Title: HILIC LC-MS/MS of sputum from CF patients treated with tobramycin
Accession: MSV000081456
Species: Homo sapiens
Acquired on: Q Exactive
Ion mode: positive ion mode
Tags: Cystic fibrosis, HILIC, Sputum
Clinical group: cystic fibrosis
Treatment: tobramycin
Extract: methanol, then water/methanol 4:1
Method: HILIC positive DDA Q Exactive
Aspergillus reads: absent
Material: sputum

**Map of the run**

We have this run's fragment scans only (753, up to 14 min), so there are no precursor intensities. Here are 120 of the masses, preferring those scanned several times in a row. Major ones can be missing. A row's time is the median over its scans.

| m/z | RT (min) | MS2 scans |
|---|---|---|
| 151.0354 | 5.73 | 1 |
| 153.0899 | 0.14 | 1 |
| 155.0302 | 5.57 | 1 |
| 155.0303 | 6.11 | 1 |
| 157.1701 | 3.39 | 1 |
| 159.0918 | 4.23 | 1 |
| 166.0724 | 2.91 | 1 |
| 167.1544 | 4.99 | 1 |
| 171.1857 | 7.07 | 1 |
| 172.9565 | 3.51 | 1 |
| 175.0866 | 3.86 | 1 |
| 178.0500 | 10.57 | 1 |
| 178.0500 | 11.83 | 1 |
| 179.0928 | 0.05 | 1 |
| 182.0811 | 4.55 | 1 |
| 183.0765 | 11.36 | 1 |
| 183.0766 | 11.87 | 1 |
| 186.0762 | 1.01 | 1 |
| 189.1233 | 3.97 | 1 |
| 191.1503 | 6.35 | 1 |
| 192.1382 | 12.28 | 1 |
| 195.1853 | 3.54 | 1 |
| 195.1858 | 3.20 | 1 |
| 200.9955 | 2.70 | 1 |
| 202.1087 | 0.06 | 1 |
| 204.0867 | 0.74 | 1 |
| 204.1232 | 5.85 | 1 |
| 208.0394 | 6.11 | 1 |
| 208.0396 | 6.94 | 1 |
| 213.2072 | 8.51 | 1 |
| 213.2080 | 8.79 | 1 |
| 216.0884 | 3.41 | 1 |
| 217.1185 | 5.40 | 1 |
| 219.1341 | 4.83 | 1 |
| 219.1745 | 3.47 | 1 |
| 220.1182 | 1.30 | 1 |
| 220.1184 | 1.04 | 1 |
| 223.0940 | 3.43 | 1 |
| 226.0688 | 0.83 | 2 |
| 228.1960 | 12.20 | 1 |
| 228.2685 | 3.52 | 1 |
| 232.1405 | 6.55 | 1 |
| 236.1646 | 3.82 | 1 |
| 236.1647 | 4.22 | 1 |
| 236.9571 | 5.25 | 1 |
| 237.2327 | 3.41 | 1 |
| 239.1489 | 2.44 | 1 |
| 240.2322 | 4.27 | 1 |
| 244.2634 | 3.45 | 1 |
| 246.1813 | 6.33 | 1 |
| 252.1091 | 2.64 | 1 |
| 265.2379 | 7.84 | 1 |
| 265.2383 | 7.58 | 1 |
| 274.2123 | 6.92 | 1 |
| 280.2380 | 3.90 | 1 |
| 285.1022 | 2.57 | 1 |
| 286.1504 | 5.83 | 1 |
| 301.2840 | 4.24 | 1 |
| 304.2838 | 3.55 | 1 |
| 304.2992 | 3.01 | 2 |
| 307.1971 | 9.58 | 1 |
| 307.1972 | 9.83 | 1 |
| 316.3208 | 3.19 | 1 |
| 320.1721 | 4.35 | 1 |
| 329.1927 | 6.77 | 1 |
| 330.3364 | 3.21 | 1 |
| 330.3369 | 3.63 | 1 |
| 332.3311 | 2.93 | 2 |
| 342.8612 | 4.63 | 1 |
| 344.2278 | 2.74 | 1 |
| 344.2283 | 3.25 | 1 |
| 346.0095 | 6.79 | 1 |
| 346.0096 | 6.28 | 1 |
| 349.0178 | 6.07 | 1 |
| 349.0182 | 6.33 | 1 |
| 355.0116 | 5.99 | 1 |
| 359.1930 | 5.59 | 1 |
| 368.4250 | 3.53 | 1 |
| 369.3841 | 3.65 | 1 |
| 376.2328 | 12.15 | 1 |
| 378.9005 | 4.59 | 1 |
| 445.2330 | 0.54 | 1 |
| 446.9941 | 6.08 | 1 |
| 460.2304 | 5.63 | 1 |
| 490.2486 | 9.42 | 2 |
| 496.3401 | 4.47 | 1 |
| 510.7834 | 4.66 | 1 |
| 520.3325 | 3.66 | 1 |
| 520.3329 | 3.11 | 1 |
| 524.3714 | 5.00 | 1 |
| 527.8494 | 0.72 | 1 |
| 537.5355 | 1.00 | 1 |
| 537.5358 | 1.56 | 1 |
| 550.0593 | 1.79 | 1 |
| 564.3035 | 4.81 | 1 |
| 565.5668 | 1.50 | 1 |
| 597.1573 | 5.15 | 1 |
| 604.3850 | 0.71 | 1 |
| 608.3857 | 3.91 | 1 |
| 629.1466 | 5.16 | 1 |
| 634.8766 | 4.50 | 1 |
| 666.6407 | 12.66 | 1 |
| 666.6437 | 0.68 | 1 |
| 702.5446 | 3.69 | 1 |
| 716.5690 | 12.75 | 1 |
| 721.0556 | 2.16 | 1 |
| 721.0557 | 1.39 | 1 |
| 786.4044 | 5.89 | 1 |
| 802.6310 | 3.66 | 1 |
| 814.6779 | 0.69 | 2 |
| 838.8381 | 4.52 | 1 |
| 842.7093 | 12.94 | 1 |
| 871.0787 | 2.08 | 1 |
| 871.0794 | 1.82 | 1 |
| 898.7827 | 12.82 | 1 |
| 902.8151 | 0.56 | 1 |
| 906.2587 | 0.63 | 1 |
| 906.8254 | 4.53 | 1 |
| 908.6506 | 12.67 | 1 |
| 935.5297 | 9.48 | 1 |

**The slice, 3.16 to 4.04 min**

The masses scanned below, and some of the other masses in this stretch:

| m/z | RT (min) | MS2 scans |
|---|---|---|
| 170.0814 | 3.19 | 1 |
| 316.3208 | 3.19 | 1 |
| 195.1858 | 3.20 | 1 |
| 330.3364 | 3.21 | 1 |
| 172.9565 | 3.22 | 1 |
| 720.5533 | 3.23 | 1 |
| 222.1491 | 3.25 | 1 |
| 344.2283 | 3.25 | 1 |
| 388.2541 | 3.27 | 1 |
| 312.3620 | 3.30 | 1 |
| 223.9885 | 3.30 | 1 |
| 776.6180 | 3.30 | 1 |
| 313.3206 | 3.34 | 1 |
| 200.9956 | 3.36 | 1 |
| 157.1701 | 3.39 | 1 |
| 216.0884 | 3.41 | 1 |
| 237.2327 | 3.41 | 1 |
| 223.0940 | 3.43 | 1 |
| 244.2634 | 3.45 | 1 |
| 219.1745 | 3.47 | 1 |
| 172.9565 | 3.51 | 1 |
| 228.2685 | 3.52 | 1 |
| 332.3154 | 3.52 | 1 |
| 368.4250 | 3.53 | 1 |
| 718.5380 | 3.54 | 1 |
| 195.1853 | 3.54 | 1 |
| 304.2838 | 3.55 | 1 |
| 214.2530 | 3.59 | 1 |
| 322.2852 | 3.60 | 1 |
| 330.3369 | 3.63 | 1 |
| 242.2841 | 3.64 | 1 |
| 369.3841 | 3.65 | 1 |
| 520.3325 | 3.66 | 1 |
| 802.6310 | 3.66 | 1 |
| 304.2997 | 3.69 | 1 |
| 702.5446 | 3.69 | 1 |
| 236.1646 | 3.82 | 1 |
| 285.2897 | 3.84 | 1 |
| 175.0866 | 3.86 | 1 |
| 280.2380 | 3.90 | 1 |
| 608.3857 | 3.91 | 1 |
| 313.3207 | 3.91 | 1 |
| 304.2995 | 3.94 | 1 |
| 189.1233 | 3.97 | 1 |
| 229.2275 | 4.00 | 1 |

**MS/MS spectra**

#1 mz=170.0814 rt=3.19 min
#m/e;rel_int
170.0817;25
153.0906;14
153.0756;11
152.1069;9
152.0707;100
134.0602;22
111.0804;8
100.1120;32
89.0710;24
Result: Tentatively pyridoxine, Cc1ncc(CO)c(CO)c1O (C8H11NO3, [M+H]+).
Ranked candidates for C8H11NO3 [M+H]+: pyridoxine, Cc1ncc(CO)c(CO)c1O: 0.66; other: 0.34
Peak assignments: 111.0804 C7H11O+ (loss of CHNO2); 134.0602 C8H8NO+ (loss of 2 H2O); 152.0707 C8H10NO2+ (loss of H2O); 170.0817 C8H12NO3+ (precursor)

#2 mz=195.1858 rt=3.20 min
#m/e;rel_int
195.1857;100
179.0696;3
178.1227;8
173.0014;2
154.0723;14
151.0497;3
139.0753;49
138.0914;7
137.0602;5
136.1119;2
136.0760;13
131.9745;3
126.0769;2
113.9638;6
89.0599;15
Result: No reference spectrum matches. No formula scored well.

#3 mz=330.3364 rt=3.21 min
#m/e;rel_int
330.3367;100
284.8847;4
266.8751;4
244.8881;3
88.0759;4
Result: Ion formula probably C20H44NO2+. A better scan would help confirm this.

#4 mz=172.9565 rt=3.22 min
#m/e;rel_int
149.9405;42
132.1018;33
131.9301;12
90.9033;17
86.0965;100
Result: Likely inorganic or metal-containing ion.

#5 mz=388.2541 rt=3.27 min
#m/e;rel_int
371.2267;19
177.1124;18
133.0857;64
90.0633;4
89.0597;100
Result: Likely Octaethylene glycol, OCCOCCOCCOCCOCCOCCOCCOCCO (C16H34O9, [M+NH4]+). Class: Organooxygen compounds.
Ranked candidates for C16H34O9 [M+NH4]+: Octaethylene glycol, OCCOCCOCCOCCOCCOCCOCCOCCO: 0.70; other: 0.30
Peak assignments: 89.0597 C4H9O2+ (piece *CCOCCO); 133.0857 C6H13O3+ (piece *CCOCCOCCO); 177.1124 C8H17O4+ (piece *CCOCCOCCOCCO); 371.2267 C16H35O9+ (loss of NH3)

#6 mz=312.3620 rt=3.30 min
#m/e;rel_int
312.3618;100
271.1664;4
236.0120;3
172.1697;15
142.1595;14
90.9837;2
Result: Ion formula probably C21H46N+. A better scan would help confirm this.

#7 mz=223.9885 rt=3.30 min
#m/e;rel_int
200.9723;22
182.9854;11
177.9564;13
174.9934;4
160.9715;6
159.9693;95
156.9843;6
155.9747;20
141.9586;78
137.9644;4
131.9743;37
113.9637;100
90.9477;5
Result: Likely inorganic or metal-containing ion.

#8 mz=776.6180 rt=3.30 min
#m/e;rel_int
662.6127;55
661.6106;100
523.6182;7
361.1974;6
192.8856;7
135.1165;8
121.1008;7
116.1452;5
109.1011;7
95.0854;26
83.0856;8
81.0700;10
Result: The ion is C43H87NO8P+.

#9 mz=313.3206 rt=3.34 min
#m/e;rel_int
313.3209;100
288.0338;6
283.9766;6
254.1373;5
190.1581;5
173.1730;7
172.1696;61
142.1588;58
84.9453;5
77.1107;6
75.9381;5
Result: Ion formula probably C19H41N2O+. A better scan would help confirm this.
Peak assignments: 142.1588 C9H20N+ (loss of C10H21NO); 172.1696 C10H22NO+ (loss of C9H19N); 313.3209 C19H41N2O+ (precursor)

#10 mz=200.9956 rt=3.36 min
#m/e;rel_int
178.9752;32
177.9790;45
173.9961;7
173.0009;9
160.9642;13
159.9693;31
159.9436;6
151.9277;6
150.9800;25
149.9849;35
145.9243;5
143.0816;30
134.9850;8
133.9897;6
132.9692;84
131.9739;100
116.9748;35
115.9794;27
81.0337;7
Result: Likely inorganic or metal-containing ion.

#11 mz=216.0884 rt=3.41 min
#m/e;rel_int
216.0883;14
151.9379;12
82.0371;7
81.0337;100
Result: [M+H]+ of C10H9N5O; probably kinetin, c1coc(CNc2[nH]cnc3ncnc2-3)c1 or a near isomer.
Ranked candidates for C10H9N5O [M+H]+: kinetin, c1coc(CNc2[nH]cnc3ncnc2-3)c1: 0.38; N-(furan-2-ylmethyl)-1H-pyrazolo[5,4-d]pyrimidin-4-amine, c1coc(CN=c2ncnc3[nH][nH]cc2-3)c1: 0.04; 3-(furan-2-ylmethyl)-7H-purin-6-imine, N=c1ncn(Cc2ccco2)c2nc[nH]c12: 0.04; other: 0.54
Peak assignments: 81.0337 C5H5O+ (loss of C5H5N5); 216.0883 C10H10N5O+ (precursor)

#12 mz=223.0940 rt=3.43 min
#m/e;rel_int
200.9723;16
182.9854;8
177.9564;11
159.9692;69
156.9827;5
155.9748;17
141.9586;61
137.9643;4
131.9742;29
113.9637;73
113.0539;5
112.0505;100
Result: The ion is C8H11N6O2+. Some main peaks are unassigned, so the spectrum may be mixed.

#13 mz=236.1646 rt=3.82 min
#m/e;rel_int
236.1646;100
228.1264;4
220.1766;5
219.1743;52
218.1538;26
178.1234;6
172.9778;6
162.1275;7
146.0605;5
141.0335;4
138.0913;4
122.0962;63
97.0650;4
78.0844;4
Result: C14H22NO2+; most likely C14H21NO2 as [M+H]+. No structure assigned.
Peak assignments: 97.0650 C6H9O+ (loss of C8H13NO); 122.0962 C8H12N+ (loss of C6H10O2); 138.0913 C8H12NO+ (loss of C6H10O); 162.1275 C11H16N+ (loss of C3H6O2); 178.1234 C11H16NO+ (loss of C3H6O); 218.1538 C14H20NO+ (loss of H2O); 236.1646 C14H22NO2+ (precursor)

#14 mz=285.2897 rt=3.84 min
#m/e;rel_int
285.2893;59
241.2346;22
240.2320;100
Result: C17H37N2O+; most likely C17H36N2O as [M+H]+. No structure assigned.
Ranked candidates for C17H36N2O [M+H]+: N-[2-(dimethylamino)ethyl]tridecanamide, CCCCCCCCCCCCC(=O)NCCN(C)C: 0.22; N-[3-(Dimethylamino)propyl]dodecanamide, CCCCCCCCCCCC(=O)NCCCN(C)C: 0.15; N-[3-(ethylamino)propyl]dodecanamide, CCCCCCCCCCCC(=O)NCCCNCC: 0.04; other: 0.59
Peak assignments: 240.2320 C15H30NO+ (loss of C2H7N); 285.2893 C17H37N2O+ (precursor)

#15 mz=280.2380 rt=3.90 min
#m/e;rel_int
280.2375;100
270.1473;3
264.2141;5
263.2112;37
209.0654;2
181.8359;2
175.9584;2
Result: C16H30N3O+; most likely C16H29N3O as [M+H]+. No structure assigned. A better scan would help confirm this.
Peak assignments: 263.2112 C16H27N2O+ (loss of NH3); 280.2375 C16H30N3O+ (precursor)

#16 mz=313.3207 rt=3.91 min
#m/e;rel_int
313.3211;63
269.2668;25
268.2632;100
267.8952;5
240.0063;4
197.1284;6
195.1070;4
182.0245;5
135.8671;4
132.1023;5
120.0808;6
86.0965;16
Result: The ion is C19H41N2O+. A better scan would help confirm this.
Ranked candidates for C19H40N2O [M+H]+: N-[2-(dimethylamino)ethyl]pentadecanamide, CCCCCCCCCCCCCCC(=O)NCCN(C)C: 0.19; N-[3-(dimethylamino)propyl]tetradecanamide, CCCCCCCCCCCCCC(=O)NCCCN(C)C: 0.08; N-[2-(dimethylamino)ethyl]-N-methyltetradecanamide, CCCCCCCCCCCCCC(=O)N(C)CCN(C)C: 0.08; N-[3-(dimethylamino)propyl]-2-hexyloctanamide, CCCCCCC(CCCCCC)C(=O)NCCCN(C)C: 0.03; other: 0.62
Peak assignments: 86.0965 C5H12N+; 268.2632 C17H34NO+ (loss of C2H7N); 313.3211 C19H41N2O+ (precursor)

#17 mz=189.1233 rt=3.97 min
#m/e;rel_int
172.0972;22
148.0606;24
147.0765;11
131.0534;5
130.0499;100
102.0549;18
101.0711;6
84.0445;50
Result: C8H17N2O3+; most likely C8H16N2O3 as [M+H]+. No structure assigned.
Ranked candidates for C8H16N2O3 [M+H]+: propan-2-yl (2S)-2,5-diamino-5-oxopentanoate, CC(C)OC(=O)C(N)CCC(N)=O: 0.17; other: 0.83
Peak assignments: 84.0445 C4H6NO+ (loss of C4H11NO2); 101.0711 C4H9N2O+ (loss of C4H8O2); 102.0549 C4H8NO2+ (loss of C4H9NO); 130.0499 C5H8NO3+ (loss of C3H9N); 147.0765 C5H11N2O3+ (loss of C3H6); 172.0972 C8H14NO3+ (loss of NH3)

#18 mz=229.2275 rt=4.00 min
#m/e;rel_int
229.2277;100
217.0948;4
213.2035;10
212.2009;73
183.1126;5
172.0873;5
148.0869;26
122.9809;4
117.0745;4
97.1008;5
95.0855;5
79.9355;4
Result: C13H29N2O+; most likely C13H28N2O as [M+H]+. No structure assigned.
Ranked candidates for C13H28N2O [M+H]+: N-(3-aminopropyl)decanamide, CCCCCCCCCC(=O)NCCCN: 0.12; N-(2-aminoethyl)undecanamide, CCCCCCCCCCC(=O)NCCN: 0.06; CCCCCCCNC(=O)CCCCCN (in silico): 0.03; other: 0.79
Peak assignments: 95.0855 C7H11+; 97.1008 C7H13+ (loss of C6H16N2O); 212.2009 C13H26NO+ (loss of NH3); 229.2277 C13H29N2O+ (precursor)

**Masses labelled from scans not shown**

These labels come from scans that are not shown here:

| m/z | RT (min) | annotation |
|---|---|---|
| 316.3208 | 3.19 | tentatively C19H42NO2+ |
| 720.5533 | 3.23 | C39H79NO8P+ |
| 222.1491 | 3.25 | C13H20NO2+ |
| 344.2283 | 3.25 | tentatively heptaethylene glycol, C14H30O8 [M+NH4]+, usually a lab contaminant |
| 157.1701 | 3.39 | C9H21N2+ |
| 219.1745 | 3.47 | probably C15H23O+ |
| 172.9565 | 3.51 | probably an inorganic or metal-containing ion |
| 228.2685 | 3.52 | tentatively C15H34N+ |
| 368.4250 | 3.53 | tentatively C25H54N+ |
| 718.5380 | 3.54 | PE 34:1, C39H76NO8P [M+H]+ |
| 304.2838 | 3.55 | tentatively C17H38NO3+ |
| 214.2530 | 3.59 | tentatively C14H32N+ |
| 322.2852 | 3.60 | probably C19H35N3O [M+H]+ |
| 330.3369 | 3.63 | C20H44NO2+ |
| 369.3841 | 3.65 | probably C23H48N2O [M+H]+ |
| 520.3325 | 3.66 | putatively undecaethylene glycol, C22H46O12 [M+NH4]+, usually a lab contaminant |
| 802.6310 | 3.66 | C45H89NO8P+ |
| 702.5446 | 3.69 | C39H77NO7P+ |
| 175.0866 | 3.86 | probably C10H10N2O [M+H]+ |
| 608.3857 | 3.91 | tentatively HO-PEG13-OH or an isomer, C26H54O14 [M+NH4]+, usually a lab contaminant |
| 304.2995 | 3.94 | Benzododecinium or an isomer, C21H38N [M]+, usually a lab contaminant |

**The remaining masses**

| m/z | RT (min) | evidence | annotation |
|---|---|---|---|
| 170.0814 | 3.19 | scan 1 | tentatively pyridoxine, C8H11NO3 [M+H]+ |
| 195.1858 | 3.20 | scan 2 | unknown |
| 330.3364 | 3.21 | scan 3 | tentatively C20H44NO2+ |
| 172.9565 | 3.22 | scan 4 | probably an inorganic or metal-containing ion |
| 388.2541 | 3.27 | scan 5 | likely Octaethylene glycol, C16H34O9 [M+NH4]+, usually a lab contaminant |
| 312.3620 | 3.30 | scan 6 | tentatively C21H46N+ |
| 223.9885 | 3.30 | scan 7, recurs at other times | probably an inorganic or metal-containing ion (perhaps background, or a peak's tail) |
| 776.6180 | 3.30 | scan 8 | probably C43H87NO8P+ |
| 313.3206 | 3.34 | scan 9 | tentatively C19H41N2O+ |
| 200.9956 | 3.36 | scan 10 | probably an inorganic or metal-containing ion |
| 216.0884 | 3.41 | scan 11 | likely kinetin or an isomer, C10H9N5O [M+H]+ |
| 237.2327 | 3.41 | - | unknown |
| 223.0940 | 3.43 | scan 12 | probably C8H11N6O2+ (the spectrum may be mixed) |
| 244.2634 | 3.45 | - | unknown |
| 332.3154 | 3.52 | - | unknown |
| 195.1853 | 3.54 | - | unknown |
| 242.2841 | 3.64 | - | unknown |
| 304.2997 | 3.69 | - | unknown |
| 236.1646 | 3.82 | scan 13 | probably C14H21NO2 [M+H]+ |
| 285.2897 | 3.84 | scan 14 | probably C17H36N2O [M+H]+ |
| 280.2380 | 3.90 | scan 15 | probably C16H29N3O [M+H]+ |
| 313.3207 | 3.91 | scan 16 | probably C19H41N2O+ |
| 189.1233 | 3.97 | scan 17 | probably C8H16N2O3 [M+H]+ |
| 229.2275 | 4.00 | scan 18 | probably C13H28N2O [M+H]+ |